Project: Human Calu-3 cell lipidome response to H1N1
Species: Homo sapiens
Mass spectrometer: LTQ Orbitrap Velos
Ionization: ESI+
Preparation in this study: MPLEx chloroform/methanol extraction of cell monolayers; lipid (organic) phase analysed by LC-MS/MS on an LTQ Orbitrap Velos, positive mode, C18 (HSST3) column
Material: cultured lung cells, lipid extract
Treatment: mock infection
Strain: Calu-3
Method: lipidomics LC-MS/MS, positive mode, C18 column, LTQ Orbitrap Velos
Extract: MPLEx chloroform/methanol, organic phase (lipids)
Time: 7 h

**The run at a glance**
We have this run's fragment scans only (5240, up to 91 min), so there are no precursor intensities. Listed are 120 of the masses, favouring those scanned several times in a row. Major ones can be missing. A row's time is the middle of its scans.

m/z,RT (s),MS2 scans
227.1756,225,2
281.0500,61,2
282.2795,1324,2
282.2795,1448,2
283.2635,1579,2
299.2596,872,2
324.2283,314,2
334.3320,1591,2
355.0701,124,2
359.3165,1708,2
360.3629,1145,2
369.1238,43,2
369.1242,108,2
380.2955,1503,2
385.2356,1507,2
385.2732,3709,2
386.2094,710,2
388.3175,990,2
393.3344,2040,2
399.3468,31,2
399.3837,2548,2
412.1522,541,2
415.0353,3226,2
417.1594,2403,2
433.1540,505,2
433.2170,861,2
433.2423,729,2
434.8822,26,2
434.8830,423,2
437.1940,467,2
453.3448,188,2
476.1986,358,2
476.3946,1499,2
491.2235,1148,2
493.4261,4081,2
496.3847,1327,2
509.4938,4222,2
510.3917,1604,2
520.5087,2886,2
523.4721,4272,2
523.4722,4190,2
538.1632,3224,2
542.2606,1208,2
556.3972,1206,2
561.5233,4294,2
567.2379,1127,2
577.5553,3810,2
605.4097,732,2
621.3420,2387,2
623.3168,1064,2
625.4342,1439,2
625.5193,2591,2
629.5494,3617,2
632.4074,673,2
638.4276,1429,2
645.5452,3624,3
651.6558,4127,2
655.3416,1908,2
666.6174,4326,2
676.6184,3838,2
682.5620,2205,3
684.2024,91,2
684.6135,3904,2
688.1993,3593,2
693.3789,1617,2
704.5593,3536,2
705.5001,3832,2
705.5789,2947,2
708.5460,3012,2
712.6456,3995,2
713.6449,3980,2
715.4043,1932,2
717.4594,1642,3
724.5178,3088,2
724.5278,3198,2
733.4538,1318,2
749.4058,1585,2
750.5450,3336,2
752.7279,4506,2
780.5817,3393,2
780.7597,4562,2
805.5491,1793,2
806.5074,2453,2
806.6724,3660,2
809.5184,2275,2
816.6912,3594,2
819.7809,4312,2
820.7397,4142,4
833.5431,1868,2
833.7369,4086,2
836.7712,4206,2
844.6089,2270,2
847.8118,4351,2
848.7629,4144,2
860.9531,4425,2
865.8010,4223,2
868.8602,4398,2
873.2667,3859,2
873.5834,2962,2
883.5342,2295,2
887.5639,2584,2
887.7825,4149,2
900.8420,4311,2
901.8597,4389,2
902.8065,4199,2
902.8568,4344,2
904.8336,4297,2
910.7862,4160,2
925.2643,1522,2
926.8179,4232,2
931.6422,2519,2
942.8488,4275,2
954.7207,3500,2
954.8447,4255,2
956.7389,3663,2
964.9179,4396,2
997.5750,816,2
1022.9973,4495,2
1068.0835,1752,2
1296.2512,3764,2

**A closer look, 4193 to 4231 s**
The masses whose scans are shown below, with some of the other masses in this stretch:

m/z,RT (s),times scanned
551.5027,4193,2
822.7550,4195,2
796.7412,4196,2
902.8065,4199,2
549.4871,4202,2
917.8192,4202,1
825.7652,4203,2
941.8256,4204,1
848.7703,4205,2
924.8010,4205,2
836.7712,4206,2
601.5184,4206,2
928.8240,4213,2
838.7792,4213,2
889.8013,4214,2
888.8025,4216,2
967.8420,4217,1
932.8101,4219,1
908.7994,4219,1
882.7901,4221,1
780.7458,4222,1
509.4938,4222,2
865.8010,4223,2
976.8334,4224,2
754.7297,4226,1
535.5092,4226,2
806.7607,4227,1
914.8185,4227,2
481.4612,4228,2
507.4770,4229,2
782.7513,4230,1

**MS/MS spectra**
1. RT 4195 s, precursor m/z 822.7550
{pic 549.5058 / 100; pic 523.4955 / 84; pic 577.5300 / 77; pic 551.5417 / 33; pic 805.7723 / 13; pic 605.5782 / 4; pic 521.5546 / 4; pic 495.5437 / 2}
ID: Ion formula probably C51H100NO6+.

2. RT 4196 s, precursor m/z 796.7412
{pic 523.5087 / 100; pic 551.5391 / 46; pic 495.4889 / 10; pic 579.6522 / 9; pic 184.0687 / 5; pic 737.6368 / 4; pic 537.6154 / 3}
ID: Ion formula probably C49H98NO6+.
Fragment ions:
- m/z 523.5087 C34H67O3+
- m/z 551.5391 C36H71O3+

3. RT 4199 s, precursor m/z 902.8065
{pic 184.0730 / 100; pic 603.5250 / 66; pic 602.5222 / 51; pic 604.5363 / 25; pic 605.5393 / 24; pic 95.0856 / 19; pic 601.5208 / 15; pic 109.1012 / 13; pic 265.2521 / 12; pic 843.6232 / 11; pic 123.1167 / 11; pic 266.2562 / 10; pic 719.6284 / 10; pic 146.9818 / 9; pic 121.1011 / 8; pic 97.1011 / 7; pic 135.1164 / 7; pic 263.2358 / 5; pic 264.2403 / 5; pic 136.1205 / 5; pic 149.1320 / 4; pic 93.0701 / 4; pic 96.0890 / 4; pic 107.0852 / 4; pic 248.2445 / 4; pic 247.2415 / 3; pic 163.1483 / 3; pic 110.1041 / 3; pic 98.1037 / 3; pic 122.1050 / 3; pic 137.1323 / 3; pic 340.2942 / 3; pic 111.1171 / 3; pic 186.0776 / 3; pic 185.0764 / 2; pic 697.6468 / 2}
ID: Low-mass fragments fit 135.1164 C10H15+, 123.1167 C9H15+, 121.1011 C9H13+, 109.1012 C8H13+, 97.1011 C7H13+, 95.0856 C7H11+.

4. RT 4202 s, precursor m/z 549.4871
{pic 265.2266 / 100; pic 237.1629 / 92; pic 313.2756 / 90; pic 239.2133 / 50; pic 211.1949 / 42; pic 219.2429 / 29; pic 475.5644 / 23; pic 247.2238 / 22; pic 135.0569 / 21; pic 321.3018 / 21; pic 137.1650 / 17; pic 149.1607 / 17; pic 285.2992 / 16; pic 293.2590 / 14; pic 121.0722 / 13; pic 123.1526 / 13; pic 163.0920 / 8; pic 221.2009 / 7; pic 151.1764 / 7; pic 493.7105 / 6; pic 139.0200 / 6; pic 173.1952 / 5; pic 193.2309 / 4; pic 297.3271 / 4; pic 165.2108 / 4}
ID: The ion is C35H65O4+. This scan alone may not settle the call.

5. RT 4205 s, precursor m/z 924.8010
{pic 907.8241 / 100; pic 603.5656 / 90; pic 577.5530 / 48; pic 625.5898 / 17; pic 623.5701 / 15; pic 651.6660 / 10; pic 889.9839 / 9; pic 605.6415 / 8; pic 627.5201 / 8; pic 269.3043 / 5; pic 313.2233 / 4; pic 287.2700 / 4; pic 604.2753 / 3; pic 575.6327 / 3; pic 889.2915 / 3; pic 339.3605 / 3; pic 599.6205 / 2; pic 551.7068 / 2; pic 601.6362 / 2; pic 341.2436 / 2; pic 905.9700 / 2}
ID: Ion formula probably C59H106NO6+.

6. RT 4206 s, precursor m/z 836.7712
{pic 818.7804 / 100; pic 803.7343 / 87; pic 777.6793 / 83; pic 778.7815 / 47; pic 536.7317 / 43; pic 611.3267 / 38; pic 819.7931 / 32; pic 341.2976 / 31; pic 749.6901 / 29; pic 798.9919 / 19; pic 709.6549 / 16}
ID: The ion is C52H102NO6+. This scan alone may not settle the call.

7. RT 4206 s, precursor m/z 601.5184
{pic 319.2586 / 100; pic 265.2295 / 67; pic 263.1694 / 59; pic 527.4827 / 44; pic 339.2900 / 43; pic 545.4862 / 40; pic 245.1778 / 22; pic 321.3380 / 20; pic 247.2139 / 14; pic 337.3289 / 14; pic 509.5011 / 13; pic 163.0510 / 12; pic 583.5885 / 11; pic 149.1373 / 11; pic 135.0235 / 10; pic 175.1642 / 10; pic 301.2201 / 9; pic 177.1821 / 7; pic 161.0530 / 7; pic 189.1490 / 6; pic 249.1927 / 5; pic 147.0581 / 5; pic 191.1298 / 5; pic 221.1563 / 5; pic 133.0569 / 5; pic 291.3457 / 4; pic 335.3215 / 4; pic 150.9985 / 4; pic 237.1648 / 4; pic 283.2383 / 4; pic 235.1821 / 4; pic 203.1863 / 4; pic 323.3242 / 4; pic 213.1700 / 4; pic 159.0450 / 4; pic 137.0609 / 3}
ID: Ion formula probably C39H69O4+. This scan alone may not settle the call.

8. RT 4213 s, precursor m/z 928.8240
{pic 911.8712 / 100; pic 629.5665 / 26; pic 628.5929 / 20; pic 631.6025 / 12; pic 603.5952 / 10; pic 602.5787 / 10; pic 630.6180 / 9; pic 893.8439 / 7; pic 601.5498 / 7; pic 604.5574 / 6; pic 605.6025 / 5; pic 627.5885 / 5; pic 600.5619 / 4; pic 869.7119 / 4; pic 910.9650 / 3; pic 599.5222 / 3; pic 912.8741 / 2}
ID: Ion formula probably C59H108NO6+. The selected precursor is its M+2 isotope peak.

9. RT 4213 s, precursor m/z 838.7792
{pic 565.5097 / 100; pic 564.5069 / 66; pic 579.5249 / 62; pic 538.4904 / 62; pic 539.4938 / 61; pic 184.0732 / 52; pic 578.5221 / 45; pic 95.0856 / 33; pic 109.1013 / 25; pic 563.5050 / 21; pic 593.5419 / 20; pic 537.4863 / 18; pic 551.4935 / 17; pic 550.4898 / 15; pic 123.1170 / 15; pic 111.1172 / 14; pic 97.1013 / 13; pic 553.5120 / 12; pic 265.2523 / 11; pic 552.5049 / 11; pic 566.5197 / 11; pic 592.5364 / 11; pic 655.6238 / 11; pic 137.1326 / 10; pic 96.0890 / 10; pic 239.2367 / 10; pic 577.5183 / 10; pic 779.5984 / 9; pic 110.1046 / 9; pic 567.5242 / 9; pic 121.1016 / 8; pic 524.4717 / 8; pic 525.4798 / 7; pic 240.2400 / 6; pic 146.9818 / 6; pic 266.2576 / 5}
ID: Low-mass fragments fit 137.1326 C10H17+, 123.1170 C9H15+, 121.1016 C9H13+, 111.1172 C8H15+, 109.1013 C8H13+, 97.1013 C7H13+, 95.0856 C7H11+.

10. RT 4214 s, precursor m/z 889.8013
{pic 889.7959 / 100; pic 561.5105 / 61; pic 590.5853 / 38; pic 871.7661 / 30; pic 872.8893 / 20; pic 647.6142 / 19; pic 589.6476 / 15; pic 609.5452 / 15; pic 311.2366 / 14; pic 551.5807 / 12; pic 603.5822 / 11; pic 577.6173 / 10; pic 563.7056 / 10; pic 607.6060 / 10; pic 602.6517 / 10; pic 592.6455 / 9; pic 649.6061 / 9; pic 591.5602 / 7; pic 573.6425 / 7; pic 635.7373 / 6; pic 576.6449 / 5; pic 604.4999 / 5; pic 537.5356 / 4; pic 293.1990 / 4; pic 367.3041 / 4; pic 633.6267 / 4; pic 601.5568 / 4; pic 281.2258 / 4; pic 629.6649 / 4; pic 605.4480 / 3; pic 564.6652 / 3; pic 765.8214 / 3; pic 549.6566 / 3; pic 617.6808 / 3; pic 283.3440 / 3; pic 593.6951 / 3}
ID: Ion formula probably C56H106NO6+. The selected precursor is its M+1 isotope peak.

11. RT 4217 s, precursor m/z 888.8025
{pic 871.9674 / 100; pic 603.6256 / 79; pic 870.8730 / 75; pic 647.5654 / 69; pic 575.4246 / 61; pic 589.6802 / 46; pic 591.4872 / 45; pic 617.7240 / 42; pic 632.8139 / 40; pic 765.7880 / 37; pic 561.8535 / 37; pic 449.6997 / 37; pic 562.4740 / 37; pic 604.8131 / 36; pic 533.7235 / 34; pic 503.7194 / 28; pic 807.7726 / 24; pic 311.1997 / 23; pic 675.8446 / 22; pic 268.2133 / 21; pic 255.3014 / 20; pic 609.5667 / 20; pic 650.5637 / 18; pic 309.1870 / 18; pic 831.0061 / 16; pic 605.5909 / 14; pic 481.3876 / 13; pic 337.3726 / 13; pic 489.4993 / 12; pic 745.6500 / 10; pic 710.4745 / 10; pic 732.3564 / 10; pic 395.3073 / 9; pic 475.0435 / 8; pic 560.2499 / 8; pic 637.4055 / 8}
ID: Ion formula probably C56H106NO6+.

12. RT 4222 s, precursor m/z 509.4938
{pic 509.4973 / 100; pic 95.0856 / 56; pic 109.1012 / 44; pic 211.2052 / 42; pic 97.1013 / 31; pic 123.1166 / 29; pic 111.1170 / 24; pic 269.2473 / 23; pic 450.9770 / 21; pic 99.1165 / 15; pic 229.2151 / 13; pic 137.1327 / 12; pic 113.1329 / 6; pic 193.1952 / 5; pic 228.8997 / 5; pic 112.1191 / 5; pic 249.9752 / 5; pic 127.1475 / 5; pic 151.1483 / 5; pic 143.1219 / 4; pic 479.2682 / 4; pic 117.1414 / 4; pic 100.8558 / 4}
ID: Ranked ion formulas (unconfirmed): C33H65O3+, score 0.82. If right, neutral C33H64O3, [M+H]+. If C33H65O3+: fragments: 269.2473 C17H33O2+, 211.2052 C14H27O+, 193.1952 C14H25+, 151.1483 C11H19+, 137.1327 C10H17+, 127.1475 C9H19+, 123.1166 C9H15+, 113.1329 C8H17+, 111.1170 C8H15+, 109.1012 C8H13+, 99.1165 C7H15+, 97.1013 C7H13+, 95.0856 C7H11+.

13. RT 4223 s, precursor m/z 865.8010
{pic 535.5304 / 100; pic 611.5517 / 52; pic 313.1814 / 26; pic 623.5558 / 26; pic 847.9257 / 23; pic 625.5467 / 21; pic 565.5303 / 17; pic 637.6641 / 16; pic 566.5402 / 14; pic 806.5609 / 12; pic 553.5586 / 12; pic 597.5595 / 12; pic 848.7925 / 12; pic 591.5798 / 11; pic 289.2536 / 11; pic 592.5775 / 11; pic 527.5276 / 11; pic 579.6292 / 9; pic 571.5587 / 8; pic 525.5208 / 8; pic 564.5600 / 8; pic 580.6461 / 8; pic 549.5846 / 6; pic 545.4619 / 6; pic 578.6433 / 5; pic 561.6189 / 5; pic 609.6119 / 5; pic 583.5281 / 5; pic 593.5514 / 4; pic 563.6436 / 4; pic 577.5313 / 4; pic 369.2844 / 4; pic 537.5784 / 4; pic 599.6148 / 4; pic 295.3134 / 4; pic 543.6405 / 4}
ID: Ion formula probably C53H105N2O6+. This ion alone may not settle the call.

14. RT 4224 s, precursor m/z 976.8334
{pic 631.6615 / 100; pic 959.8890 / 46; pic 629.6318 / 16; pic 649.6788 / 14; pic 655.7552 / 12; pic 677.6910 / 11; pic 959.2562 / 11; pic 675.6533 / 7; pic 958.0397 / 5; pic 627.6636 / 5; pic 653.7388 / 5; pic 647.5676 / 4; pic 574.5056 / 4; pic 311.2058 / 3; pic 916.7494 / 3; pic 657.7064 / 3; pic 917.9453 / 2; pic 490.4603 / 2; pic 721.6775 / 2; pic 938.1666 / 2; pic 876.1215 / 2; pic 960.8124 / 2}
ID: Ion formula probably C63H110NO6+.

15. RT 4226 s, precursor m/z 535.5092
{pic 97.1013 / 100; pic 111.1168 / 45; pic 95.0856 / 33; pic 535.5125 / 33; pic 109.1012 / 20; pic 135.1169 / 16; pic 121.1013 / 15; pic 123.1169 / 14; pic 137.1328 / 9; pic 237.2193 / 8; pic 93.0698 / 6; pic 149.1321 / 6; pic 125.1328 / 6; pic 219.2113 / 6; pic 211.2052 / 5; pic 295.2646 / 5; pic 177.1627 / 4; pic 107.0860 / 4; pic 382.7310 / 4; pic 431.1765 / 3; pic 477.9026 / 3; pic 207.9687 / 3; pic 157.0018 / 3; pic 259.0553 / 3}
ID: Ion formula probably C35H67O3+.
Fragment ions:
- m/z 93.0698 C7H9+
- m/z 95.0856 C7H11+
- m/z 97.1013 C7H13+
- m/z 107.0860 C8H11+
- m/z 109.1012 C8H13+
- m/z 111.1168 C8H15+
- m/z 121.1013 C9H13+
- m/z 123.1169 C9H15+
- m/z 125.1328 C9H17+
- m/z 135.1169 C10H15+
- m/z 137.1328 C10H17+
- m/z 149.1321 C11H17+
- m/z 211.2052 C14H27O+
- m/z 219.2113 C16H27+
- m/z 535.5125 C35H67O3+ (precursor)

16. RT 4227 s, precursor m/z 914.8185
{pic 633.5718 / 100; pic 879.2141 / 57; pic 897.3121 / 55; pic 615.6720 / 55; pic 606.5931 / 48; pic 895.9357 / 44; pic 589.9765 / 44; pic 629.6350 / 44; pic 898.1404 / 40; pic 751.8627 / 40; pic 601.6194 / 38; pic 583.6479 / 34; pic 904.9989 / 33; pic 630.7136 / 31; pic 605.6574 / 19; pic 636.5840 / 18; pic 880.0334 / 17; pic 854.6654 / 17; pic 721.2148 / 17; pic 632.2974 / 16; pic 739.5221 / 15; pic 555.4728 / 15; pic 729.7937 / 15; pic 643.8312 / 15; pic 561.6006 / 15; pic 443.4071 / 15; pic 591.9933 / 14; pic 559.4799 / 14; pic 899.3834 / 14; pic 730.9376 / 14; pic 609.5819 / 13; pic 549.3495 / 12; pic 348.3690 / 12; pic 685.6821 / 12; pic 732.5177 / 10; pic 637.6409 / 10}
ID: Ion formula probably C58H108NO6+.

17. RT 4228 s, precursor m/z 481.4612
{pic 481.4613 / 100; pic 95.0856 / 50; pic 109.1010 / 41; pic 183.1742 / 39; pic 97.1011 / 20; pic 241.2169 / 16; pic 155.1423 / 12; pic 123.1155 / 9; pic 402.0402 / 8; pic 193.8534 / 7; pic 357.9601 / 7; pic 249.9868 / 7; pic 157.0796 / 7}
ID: Ranked ion formulas (unconfirmed): C31H61O3+, score 0.79. If right, neutral C31H60O3, [M+H]+. If C31H61O3+: fragments: 241.2169 C15H29O2+, 183.1742 C12H23O+, 155.1423 C10H19O+, 109.1010 C8H13+, 97.1011 C7H13+, 95.0856 C7H11+.

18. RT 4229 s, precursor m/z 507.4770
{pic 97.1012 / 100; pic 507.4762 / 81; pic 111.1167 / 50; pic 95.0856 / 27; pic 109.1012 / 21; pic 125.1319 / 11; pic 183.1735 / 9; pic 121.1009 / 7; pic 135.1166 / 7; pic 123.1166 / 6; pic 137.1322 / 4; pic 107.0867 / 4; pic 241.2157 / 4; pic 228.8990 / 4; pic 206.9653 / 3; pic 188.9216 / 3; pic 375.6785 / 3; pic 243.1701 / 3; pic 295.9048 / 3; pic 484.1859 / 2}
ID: Ranked ion formulas (unconfirmed): C33H63O3+, score 0.90. If right, neutral C33H62O3, [M+H]+. If C33H63O3+: assigned product ions: 183.1735 C12H23O+, 137.1322 C10H17+, 135.1166 C10H15+, 125.1319 C9H17+, 123.1166 C9H15+, 121.1009 C9H13+, 111.1167 C8H15+, 109.1012 C8H13+, 97.1012 C7H13+, 95.0856 C7H11+.

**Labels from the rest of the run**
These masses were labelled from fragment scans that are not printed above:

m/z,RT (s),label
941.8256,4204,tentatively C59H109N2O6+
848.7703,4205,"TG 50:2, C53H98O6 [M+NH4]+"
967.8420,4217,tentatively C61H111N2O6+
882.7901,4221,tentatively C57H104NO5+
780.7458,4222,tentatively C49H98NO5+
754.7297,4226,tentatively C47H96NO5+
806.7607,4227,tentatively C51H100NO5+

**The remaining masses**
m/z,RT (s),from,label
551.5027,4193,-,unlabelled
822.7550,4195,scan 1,tentatively C51H100NO6+
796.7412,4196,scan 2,tentatively C49H98NO6+
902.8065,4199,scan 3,unlabelled
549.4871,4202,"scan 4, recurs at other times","probably C35H65O4+ (perhaps background, or a peak's tail)"
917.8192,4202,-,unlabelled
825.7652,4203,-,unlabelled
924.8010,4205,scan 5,tentatively C59H106NO6+
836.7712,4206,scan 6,probably C52H102NO6+
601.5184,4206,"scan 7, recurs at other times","tentatively C39H69O4+ (perhaps background, or a peak's tail)"
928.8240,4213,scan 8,perhaps an isotope peak of C59H108NO6+
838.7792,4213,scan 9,unlabelled
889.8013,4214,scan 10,perhaps an isotope peak of C56H106NO6+
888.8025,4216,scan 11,tentatively C56H106NO6+
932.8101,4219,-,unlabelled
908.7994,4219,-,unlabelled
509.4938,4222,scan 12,unlabelled
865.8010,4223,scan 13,tentatively C53H105N2O6+
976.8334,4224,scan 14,tentatively C63H110NO6+
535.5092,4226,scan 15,tentatively C35H67O3+
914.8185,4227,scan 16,tentatively C58H108NO6+
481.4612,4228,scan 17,unlabelled
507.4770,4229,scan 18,unlabelled
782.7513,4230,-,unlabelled